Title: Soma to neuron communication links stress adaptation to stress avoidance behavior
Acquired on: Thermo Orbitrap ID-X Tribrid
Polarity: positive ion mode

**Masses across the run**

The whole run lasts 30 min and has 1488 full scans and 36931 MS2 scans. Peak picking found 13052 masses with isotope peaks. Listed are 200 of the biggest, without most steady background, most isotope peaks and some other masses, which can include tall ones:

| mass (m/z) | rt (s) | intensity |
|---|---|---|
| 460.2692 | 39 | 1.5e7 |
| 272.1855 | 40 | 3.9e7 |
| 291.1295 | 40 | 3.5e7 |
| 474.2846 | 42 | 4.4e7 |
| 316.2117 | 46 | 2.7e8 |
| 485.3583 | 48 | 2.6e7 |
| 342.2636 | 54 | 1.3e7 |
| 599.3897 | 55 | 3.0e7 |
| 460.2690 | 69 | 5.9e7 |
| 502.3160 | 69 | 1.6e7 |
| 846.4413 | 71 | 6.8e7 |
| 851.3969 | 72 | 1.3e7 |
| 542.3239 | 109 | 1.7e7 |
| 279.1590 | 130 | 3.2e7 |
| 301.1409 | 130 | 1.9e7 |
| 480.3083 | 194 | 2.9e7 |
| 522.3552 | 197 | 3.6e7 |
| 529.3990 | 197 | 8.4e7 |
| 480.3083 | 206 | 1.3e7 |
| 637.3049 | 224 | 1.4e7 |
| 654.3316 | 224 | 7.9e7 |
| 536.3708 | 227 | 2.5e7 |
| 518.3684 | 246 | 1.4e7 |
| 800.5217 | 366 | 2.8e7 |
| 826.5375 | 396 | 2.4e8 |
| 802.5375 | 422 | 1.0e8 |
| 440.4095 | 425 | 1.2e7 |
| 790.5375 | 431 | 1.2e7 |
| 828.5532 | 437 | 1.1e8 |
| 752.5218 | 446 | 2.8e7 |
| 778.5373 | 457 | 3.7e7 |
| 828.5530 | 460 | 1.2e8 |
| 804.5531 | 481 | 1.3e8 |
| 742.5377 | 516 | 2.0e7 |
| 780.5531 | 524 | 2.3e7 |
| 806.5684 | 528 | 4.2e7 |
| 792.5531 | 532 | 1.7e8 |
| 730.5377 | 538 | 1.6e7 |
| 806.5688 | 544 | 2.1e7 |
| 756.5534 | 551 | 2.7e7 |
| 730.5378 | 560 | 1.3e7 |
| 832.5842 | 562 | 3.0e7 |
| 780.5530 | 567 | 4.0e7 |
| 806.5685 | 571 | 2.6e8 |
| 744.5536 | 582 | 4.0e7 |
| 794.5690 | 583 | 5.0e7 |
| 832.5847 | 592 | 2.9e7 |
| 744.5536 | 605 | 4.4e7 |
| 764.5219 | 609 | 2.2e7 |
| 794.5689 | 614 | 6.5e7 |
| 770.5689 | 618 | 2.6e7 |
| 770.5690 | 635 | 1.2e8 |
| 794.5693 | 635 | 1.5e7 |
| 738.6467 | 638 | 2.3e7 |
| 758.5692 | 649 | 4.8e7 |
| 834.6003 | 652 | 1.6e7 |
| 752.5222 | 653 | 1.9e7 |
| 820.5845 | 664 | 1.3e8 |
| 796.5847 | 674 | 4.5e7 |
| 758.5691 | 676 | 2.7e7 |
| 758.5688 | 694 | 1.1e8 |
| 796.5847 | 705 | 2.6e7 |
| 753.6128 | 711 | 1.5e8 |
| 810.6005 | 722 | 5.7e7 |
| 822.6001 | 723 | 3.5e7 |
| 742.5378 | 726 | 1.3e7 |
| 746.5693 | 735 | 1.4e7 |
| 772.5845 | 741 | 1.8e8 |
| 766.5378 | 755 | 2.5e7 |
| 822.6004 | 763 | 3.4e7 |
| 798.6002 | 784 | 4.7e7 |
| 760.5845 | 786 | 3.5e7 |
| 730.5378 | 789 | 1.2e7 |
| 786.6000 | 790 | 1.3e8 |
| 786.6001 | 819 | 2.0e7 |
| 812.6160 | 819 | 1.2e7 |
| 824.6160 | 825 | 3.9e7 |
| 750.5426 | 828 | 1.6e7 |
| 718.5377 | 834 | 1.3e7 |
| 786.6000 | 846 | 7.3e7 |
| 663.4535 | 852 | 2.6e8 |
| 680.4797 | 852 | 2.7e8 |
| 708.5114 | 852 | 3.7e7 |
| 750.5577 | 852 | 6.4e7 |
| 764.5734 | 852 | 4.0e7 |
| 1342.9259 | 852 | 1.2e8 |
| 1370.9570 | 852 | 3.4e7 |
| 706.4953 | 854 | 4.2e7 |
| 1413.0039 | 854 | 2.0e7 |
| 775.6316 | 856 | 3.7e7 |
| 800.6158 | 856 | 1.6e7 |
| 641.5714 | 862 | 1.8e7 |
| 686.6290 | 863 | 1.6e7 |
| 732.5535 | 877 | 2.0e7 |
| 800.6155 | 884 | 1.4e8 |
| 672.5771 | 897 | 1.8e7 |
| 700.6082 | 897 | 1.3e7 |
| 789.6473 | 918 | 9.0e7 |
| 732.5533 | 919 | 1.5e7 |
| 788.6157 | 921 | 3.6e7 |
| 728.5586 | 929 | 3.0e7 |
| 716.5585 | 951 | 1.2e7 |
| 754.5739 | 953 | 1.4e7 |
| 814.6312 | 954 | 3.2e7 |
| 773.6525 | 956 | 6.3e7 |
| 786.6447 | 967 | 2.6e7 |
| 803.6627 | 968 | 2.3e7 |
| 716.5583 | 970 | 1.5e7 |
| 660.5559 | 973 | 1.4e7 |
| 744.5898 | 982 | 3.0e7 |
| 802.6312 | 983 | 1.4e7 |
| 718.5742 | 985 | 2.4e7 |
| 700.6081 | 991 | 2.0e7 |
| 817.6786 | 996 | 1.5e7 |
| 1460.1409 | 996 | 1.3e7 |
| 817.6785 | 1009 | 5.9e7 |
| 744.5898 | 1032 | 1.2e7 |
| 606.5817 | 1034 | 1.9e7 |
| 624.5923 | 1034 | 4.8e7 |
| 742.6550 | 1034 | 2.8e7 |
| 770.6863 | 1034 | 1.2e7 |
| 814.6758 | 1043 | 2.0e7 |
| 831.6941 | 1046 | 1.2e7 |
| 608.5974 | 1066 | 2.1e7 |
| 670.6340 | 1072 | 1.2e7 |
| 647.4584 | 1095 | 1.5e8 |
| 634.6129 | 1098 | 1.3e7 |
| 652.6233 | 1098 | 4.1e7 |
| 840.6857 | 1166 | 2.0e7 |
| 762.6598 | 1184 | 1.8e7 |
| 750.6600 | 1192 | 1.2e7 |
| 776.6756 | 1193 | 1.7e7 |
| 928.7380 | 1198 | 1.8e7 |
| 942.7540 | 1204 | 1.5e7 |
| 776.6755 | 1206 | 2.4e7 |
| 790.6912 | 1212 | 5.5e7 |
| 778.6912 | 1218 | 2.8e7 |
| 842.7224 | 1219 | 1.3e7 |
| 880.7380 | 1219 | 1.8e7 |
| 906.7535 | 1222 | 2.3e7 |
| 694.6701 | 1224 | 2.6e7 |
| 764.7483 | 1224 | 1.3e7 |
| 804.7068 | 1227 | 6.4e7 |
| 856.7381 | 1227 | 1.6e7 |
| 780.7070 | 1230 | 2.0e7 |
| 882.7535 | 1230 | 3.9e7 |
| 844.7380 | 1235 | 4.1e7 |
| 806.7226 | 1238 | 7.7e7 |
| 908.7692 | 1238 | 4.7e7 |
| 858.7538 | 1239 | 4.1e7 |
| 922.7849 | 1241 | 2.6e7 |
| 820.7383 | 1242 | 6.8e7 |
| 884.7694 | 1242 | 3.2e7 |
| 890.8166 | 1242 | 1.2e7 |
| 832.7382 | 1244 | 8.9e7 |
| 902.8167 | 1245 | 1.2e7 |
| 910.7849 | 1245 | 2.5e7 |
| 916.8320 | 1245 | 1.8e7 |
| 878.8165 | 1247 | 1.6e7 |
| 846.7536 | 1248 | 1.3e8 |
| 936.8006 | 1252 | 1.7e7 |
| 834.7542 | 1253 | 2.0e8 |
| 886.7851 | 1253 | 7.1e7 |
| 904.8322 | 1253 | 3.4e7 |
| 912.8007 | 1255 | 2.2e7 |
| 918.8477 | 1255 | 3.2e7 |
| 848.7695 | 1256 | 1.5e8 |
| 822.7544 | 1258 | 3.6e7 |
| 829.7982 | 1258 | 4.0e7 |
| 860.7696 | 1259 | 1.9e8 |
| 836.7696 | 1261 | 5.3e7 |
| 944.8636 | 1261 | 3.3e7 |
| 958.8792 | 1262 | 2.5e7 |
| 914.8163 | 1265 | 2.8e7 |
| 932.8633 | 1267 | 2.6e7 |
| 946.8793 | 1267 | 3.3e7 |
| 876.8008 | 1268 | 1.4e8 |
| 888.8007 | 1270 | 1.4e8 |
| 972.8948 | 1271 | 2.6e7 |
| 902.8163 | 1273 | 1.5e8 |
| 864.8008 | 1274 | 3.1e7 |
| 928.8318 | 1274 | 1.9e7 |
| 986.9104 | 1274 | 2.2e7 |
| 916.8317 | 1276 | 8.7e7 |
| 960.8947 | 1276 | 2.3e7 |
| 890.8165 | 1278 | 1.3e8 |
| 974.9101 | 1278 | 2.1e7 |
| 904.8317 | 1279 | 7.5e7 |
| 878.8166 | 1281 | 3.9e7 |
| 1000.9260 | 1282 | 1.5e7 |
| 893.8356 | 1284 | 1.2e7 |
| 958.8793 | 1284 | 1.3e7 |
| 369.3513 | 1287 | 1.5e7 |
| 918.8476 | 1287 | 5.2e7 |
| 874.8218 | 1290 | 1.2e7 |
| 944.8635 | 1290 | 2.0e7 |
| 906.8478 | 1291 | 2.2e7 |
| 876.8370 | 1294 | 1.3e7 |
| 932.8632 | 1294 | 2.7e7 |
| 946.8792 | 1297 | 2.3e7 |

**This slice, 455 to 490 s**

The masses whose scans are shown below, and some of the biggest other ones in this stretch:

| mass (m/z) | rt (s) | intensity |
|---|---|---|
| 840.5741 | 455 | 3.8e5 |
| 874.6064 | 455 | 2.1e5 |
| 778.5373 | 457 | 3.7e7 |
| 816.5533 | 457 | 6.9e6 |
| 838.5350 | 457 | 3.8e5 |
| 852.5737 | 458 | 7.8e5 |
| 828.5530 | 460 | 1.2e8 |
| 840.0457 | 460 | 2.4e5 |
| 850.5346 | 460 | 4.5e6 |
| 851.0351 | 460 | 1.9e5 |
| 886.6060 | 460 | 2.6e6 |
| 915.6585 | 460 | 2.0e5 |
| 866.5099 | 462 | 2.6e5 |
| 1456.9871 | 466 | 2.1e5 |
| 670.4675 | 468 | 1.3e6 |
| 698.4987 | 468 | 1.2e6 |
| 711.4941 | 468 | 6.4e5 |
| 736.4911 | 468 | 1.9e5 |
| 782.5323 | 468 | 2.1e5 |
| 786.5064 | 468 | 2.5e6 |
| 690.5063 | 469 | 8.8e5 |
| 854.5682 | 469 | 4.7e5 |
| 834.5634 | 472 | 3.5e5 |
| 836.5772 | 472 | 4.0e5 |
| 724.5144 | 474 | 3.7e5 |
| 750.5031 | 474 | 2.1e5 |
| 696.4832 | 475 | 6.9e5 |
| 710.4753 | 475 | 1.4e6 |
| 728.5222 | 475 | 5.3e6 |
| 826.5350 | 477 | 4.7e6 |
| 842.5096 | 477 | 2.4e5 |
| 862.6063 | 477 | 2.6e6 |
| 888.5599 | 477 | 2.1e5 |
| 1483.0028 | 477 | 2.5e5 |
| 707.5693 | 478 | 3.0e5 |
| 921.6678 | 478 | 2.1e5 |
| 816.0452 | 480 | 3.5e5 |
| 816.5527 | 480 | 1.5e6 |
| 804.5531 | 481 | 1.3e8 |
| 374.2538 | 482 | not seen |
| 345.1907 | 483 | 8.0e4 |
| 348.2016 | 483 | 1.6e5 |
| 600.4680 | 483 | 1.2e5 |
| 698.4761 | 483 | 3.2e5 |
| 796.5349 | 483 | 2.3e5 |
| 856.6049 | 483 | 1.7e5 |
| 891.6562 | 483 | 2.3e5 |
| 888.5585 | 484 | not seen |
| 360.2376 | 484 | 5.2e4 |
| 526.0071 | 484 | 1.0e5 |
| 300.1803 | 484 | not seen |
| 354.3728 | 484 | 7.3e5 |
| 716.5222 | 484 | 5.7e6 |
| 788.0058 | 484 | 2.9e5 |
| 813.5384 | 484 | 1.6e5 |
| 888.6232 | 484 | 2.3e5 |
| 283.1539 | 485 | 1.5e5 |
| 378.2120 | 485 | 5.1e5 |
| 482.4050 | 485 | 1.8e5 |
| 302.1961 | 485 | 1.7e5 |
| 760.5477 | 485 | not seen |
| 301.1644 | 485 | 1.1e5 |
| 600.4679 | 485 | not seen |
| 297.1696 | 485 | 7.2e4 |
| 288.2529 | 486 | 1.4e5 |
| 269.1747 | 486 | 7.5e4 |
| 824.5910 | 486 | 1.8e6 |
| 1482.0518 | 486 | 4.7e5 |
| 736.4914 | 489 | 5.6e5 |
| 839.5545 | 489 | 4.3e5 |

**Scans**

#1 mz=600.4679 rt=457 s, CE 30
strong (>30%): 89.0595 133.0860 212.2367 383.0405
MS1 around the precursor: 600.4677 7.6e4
Ion formula probably C30H66NO10+. Class: Organooxygen compounds.
Peaks:
m/z 89.0595 C4H9O2+
m/z 133.0860 C6H13O3+
m/z 212.2367 C14H30N+

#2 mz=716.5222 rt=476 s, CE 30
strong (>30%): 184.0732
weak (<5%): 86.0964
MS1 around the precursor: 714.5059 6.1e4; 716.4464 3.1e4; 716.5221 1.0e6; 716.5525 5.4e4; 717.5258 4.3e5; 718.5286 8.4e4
C39H75NO8P+; most likely C39H74NO8P as [M+H]+. No structure assigned. Class: Glycerophospholipids.
Peaks:
m/z 184.0732 C5H15NO4P+

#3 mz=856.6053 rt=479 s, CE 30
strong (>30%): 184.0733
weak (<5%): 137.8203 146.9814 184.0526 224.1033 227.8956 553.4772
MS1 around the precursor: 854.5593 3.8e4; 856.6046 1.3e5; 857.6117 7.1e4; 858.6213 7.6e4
Tentatively the lipid PS 41:3 (C47H86NO10P, [M+H]+).
Peaks:
m/z 184.0733 C5H15NO4P+

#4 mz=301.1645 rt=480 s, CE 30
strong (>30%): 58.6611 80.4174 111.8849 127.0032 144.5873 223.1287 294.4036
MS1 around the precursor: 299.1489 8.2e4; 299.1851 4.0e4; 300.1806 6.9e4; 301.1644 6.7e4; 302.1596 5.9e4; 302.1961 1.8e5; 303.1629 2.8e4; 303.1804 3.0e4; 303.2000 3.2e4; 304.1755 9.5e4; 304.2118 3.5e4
Composition C15H25O6+; not identified further. Another ion of the same compound would help confirm this. Some main peaks are unassigned, so the spectrum may be mixed.

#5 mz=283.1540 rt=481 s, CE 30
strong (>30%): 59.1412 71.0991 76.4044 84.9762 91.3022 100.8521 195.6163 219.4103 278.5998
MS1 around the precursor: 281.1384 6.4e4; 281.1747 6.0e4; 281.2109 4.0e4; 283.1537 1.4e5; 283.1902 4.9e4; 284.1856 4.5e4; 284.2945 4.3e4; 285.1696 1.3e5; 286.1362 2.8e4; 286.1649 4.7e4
Composition C15H23O5+; not identified further. This scan alone may not settle the call. Some main peaks are unassigned, so the spectrum may be mixed.

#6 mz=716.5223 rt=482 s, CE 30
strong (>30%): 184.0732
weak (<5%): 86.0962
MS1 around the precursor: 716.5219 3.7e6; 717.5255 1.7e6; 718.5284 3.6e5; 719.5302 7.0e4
C39H75NO8P+; most likely C39H74NO8P as [M+H]+. No structure assigned. Class: Glycerophospholipids.
Peaks:
m/z 184.0732 C5H15NO4P+

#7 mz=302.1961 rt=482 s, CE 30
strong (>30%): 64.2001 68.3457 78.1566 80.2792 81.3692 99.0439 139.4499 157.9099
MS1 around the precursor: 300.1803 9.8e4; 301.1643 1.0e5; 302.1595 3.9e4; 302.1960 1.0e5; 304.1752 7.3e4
Composition C15H28NO5+; not identified further. This scan alone may not settle the call. Some main peaks are unassigned, so the spectrum may be mixed.

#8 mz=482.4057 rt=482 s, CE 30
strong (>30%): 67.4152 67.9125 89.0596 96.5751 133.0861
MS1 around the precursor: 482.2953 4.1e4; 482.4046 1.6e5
C25H56NO7+; most likely C25H52O7 as [M+NH4]+. No structure assigned. Class: Organooxygen compounds. This scan alone may not settle the call.
Ranked candidates for C25H52O7 [M+NH4]+:
CCCCCCCCCCCCCOCCOCCOCCOCCOCCOCCO (0.22)
CCCCCCCCCCCC(C)OCCOCCOCCOCCOCCOCCO (in silico) (0.06)
none of these (0.72)

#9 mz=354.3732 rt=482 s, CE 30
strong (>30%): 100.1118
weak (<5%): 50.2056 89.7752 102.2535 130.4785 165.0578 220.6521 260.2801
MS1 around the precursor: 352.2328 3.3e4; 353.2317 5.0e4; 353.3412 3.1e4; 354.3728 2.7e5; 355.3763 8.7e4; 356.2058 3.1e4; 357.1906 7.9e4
Ion formula probably C23H48NO+. This scan alone may not settle the call.
Peaks:
m/z 100.1118 C6H14N+

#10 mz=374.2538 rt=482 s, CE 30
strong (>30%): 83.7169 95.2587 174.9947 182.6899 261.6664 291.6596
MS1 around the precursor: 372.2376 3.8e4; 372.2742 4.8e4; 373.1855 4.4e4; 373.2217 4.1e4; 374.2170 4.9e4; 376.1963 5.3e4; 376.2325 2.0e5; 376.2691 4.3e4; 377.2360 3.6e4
Ion formula probably C19H36NO6+. This scan alone may not settle the call. Some main peaks are unassigned, so the spectrum may be mixed.

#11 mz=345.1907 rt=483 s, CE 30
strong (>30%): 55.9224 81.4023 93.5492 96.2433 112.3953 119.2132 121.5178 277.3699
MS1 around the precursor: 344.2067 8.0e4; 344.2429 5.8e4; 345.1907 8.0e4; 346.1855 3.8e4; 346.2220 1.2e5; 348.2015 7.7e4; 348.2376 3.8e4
Ion formula probably C17H29O7+. Another ion of the same compound would help confirm this. Some main peaks are unassigned, so the spectrum may be mixed.

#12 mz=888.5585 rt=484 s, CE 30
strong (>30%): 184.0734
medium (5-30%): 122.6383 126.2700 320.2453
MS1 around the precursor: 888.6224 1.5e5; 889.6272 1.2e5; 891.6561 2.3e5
Ion formula probably C46H83NO13P+. This scan alone may not settle the call.
Peaks:
m/z 184.0734 C5H15NO4P+

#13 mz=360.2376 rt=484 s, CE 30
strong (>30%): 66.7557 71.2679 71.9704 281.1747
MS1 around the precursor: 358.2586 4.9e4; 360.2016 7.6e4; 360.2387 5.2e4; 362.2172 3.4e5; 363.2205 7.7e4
Ion formula probably C18H34NO6+. This scan alone may not settle the call. Some main peaks are unassigned, so the spectrum may be mixed. The spectrum may be mixed.

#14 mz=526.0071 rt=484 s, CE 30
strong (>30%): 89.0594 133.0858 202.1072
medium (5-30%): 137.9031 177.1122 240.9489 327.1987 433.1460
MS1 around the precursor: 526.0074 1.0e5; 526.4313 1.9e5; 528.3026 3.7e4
Low-mass fragments fit 133.0858 C6H13O3+, 89.0594 C4H9O2+. Often a marker: 133.0858 (polyethylene glycol unit), 89.0594 (polyethylene glycol unit); isomers are possible. No confident formula. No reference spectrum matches. The spectrum may be mixed.

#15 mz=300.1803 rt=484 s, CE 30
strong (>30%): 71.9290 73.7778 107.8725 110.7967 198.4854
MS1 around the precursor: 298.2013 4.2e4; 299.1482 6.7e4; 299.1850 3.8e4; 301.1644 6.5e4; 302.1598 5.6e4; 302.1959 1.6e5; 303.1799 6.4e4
Ion formula probably C15H26NO5+. This scan alone may not settle the call. Some main peaks are unassigned, so the spectrum may be mixed.

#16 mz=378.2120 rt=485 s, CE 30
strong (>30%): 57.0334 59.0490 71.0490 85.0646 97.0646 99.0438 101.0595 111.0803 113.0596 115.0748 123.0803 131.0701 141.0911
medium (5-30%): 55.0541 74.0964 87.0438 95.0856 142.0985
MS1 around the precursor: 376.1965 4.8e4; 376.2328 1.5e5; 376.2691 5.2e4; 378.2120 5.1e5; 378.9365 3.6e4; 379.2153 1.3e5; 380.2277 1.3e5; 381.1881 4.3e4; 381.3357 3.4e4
Composition C17H32NO8+; not identified further.
Peaks:
m/z 55.0541 C4H7+
m/z 57.0334 C3H5O+
m/z 59.0490 C3H7O+
m/z 71.0490 C4H7O+
m/z 85.0646 C5H9O+
m/z 87.0438 C4H7O2+
m/z 95.0856 C7H11+
m/z 97.0646 C6H9O+
m/z 99.0438 C5H7O2+
m/z 101.0595 C5H9O2+
m/z 111.0803 C7H11O+
m/z 113.0596 C6H9O2+
m/z 115.0748 C6H11O2+
m/z 123.0803 C8H11O+
m/z 131.0701 C6H11O3+
m/z 141.0911 C8H13O2+

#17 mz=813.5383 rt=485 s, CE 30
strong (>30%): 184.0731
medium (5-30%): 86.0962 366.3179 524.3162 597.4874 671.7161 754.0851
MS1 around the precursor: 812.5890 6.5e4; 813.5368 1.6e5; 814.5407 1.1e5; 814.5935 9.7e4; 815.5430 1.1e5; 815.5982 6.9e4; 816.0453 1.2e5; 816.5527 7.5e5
Ion formula probably C43H78N2O10P+. Another ion of the same compound would help confirm this.
Peaks:
m/z 86.0962 C5H12N+
m/z 184.0731 C5H15NO4P+
m/z 597.4874 C39H65O4+

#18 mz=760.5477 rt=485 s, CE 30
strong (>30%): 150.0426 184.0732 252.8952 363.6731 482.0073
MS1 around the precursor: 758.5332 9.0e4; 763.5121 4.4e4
Ion formula probably C41H79NO9P+.

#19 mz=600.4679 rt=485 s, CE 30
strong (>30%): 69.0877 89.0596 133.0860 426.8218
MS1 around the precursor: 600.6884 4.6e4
[M+NH4]+ of C30H62O10; a weak lead is Polidocanol, CCCCCCCCCCCCOCCOCCOCCOCCOCCOCCOCCOCCOCCO or something close to it. Class: Organooxygen compounds.
Ranked candidates for C30H62O10 [M+NH4]+:
Polidocanol, CCCCCCCCCCCCOCCOCCOCCOCCOCCOCCOCCOCCOCCO (0.32)
CCCCCCOCCOCCOCCOCCOCCOCCOCCOCCOCCOCCCCCC (0.12)
CCCCCCCOCCOCCOCCOCCOCCOCCOCCOCCOCCOCCCCC (0.08)
none of these (0.48)
Peaks:
m/z 89.0596 C4H9O2+
m/z 133.0860 C6H13O3+

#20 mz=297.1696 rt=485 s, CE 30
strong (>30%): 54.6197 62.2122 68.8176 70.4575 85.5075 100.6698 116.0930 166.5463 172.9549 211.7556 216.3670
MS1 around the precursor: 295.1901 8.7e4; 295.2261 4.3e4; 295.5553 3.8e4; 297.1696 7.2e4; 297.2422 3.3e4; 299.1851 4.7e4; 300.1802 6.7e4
Ion formula probably C16H25O5+. Another ion of the same compound would help confirm this. Some main peaks are unassigned, so the spectrum may be mixed.

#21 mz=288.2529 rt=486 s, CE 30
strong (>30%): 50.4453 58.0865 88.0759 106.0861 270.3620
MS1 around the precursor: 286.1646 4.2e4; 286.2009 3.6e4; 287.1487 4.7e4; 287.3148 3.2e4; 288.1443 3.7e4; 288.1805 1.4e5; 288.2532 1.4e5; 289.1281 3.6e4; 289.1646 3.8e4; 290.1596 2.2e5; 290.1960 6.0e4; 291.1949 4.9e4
C16H34NO3+; most likely C16H33NO3 as [M+H]+. No structure assigned. The spectrum may be mixed.
Ranked candidates for C16H33NO3 [M+H]+:
Lauryl diethanolamide, CCCCCCCCCCCC(=O)N(CCO)CCO (0.32)
none of these (0.68)
Peaks:
m/z 88.0759 C4H10NO+
m/z 106.0861 C4H12NO2+

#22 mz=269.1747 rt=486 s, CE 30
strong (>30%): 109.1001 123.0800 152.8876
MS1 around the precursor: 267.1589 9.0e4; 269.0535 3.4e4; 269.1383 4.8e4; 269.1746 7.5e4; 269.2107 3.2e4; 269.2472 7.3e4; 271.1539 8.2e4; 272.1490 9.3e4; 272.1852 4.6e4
Ion formula probably C15H25O4+. This scan alone may not settle the call. The spectrum may be mixed.
Peaks:
m/z 109.1001 C8H13+
m/z 123.0800 C8H11O+

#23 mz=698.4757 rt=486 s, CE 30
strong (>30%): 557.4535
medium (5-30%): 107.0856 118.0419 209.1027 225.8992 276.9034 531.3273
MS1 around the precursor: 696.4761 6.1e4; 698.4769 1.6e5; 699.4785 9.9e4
Lipid: PE 33:4 (C38H68NO8P, [M+H]+).
Peaks:
m/z 107.0856 C8H11+

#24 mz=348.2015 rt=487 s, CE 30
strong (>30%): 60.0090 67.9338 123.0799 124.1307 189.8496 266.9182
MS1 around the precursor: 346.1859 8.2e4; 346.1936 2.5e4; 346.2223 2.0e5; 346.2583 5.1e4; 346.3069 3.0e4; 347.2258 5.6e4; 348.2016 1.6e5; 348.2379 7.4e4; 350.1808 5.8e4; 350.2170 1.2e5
Ion formula probably C16H30NO7+. Another ion of the same compound would help confirm this. Some main peaks are unassigned, so the spectrum may be mixed.

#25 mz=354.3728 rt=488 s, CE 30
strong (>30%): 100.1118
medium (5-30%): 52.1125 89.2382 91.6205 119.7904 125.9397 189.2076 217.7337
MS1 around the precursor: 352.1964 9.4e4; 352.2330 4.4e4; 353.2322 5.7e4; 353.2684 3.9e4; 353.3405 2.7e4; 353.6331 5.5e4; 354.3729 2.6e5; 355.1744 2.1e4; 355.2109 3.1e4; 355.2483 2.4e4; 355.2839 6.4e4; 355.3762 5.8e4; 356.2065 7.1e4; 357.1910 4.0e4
Ion formula probably C23H48NO+.
Peaks:
m/z 100.1118 C6H14N+

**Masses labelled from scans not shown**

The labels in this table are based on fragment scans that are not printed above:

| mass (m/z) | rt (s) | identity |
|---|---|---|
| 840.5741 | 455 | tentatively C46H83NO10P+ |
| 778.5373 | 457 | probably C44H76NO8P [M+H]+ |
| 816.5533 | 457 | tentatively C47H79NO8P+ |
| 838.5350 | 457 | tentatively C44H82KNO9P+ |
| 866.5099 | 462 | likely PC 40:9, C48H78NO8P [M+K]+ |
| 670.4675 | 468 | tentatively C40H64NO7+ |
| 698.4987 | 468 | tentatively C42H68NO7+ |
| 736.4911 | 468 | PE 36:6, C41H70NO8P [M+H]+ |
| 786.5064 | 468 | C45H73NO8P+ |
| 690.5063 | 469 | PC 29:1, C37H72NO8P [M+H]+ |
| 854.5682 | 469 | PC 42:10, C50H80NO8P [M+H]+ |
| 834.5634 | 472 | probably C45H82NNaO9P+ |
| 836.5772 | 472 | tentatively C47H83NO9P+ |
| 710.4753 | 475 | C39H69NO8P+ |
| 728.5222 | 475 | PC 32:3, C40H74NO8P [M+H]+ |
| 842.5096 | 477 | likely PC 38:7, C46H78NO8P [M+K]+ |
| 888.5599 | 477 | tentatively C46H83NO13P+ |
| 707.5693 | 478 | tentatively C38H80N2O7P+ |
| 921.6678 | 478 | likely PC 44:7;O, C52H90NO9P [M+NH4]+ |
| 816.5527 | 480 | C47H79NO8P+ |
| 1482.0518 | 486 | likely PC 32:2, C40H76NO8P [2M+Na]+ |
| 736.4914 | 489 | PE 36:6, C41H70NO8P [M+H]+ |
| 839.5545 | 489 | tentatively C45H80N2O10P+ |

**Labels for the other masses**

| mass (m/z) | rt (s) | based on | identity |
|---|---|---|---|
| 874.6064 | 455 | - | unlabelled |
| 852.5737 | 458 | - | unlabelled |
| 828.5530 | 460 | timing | probably [M+H]+ of the molecule that gives 866.5099 (likely PC 40:9) |
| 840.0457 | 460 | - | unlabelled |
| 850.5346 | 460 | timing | probably [M+Na]+ of the molecule that gives 866.5099 (likely PC 40:9) |
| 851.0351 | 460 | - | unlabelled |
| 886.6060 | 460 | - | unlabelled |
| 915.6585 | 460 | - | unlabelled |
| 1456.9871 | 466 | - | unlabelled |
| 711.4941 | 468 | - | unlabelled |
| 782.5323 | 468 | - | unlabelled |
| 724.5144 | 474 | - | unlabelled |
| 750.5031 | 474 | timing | probably [M+Na]+ of the molecule that gives 728.5222 (PC 32:3) |
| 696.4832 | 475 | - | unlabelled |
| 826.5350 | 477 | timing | probably [M+Na]+ of the molecule that gives 842.5096 (likely PC 38:7) |
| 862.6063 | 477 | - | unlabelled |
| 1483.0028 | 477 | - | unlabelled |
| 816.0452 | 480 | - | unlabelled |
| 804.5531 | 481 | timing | probably [M+H]+ of the molecule that gives 842.5096 (likely PC 38:7) |
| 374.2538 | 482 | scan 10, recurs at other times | tentatively C19H36NO6+ (the spectrum may be mixed) (not in the survey scan, so doubtful) (perhaps background, or a peak's tail) |
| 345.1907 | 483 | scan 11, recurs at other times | tentatively C17H29O7+ (the spectrum may be mixed) (perhaps background, or a peak's tail) |
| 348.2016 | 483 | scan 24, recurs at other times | tentatively C16H30NO7+ (the spectrum may be mixed) (perhaps background, or a peak's tail) |
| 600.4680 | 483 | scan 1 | tentatively C30H66NO10+ |
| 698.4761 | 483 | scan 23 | PE 33:4, C38H68NO8P [M+H]+ |
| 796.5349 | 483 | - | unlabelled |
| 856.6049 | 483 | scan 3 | tentatively PS 41:3, C47H86NO10P [M+H]+ |
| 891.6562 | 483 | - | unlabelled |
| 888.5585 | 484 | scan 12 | tentatively C46H83NO13P+ (not in the survey scan, so doubtful) |
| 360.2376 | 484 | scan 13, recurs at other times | tentatively C18H34NO6+ (the spectrum may be mixed) (perhaps background, or a peak's tail) |
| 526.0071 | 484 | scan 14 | unlabelled |
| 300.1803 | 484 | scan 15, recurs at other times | tentatively C15H26NO5+ (the spectrum may be mixed) (not in the survey scan, so doubtful) (perhaps background, or a peak's tail) |
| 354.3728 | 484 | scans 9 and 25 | tentatively C23H48NO+ |
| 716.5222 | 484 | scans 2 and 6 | probably C39H74NO8P [M+H]+ |
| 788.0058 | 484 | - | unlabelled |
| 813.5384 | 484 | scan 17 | tentatively C43H78N2O10P+ |
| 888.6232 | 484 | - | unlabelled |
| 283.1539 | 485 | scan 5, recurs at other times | probably C15H23O5+ (the spectrum may be mixed) (perhaps background, or a peak's tail) |
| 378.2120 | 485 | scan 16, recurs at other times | C17H32NO8+ (perhaps background, or a peak's tail) |
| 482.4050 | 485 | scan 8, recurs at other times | probably C25H52O7 [M+NH4]+ (perhaps background, or a peak's tail) |
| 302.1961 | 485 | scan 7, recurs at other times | probably C15H28NO5+ (the spectrum may be mixed) (perhaps background, or a peak's tail) |
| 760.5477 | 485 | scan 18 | tentatively C41H79NO9P+ (not in the survey scan, so doubtful) |
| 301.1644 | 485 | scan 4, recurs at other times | probably C15H25O6+ (the spectrum may be mixed) (perhaps background, or a peak's tail) |
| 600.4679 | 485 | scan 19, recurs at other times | tentatively Polidocanol or an isomer, C30H62O10 [M+NH4]+, usually a lab contaminant (not in the survey scan, so doubtful) (perhaps background, or a peak's tail) |
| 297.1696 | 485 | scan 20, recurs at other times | tentatively C16H25O5+ (the spectrum may be mixed) (perhaps background, or a peak's tail) |
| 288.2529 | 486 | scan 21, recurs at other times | probably C16H33NO3 [M+H]+ (the spectrum may be mixed) (perhaps background, or a peak's tail) |
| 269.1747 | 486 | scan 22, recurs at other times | tentatively C15H25O4+ (the spectrum may be mixed) (perhaps background, or a peak's tail) |
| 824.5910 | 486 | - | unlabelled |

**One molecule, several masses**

- At 462 s, 3 masses probably come from one molecule, likely PC 40:9 (C48H78NO8P): 866.5099 [M+K]+, 828.5530 [M+H]+ and 850.5346 [M+Na]+.
- At 475 s, 2 masses probably come from one molecule, PC 32:3 (C40H74NO8P): 728.5222 [M+H]+ and 750.5031 [M+Na]+.
- At 477 s, 3 masses probably come from one molecule, likely PC 38:7 (C46H78NO8P): 842.5096 [M+K]+, 804.5531 [M+H]+ and 826.5350 [M+Na]+.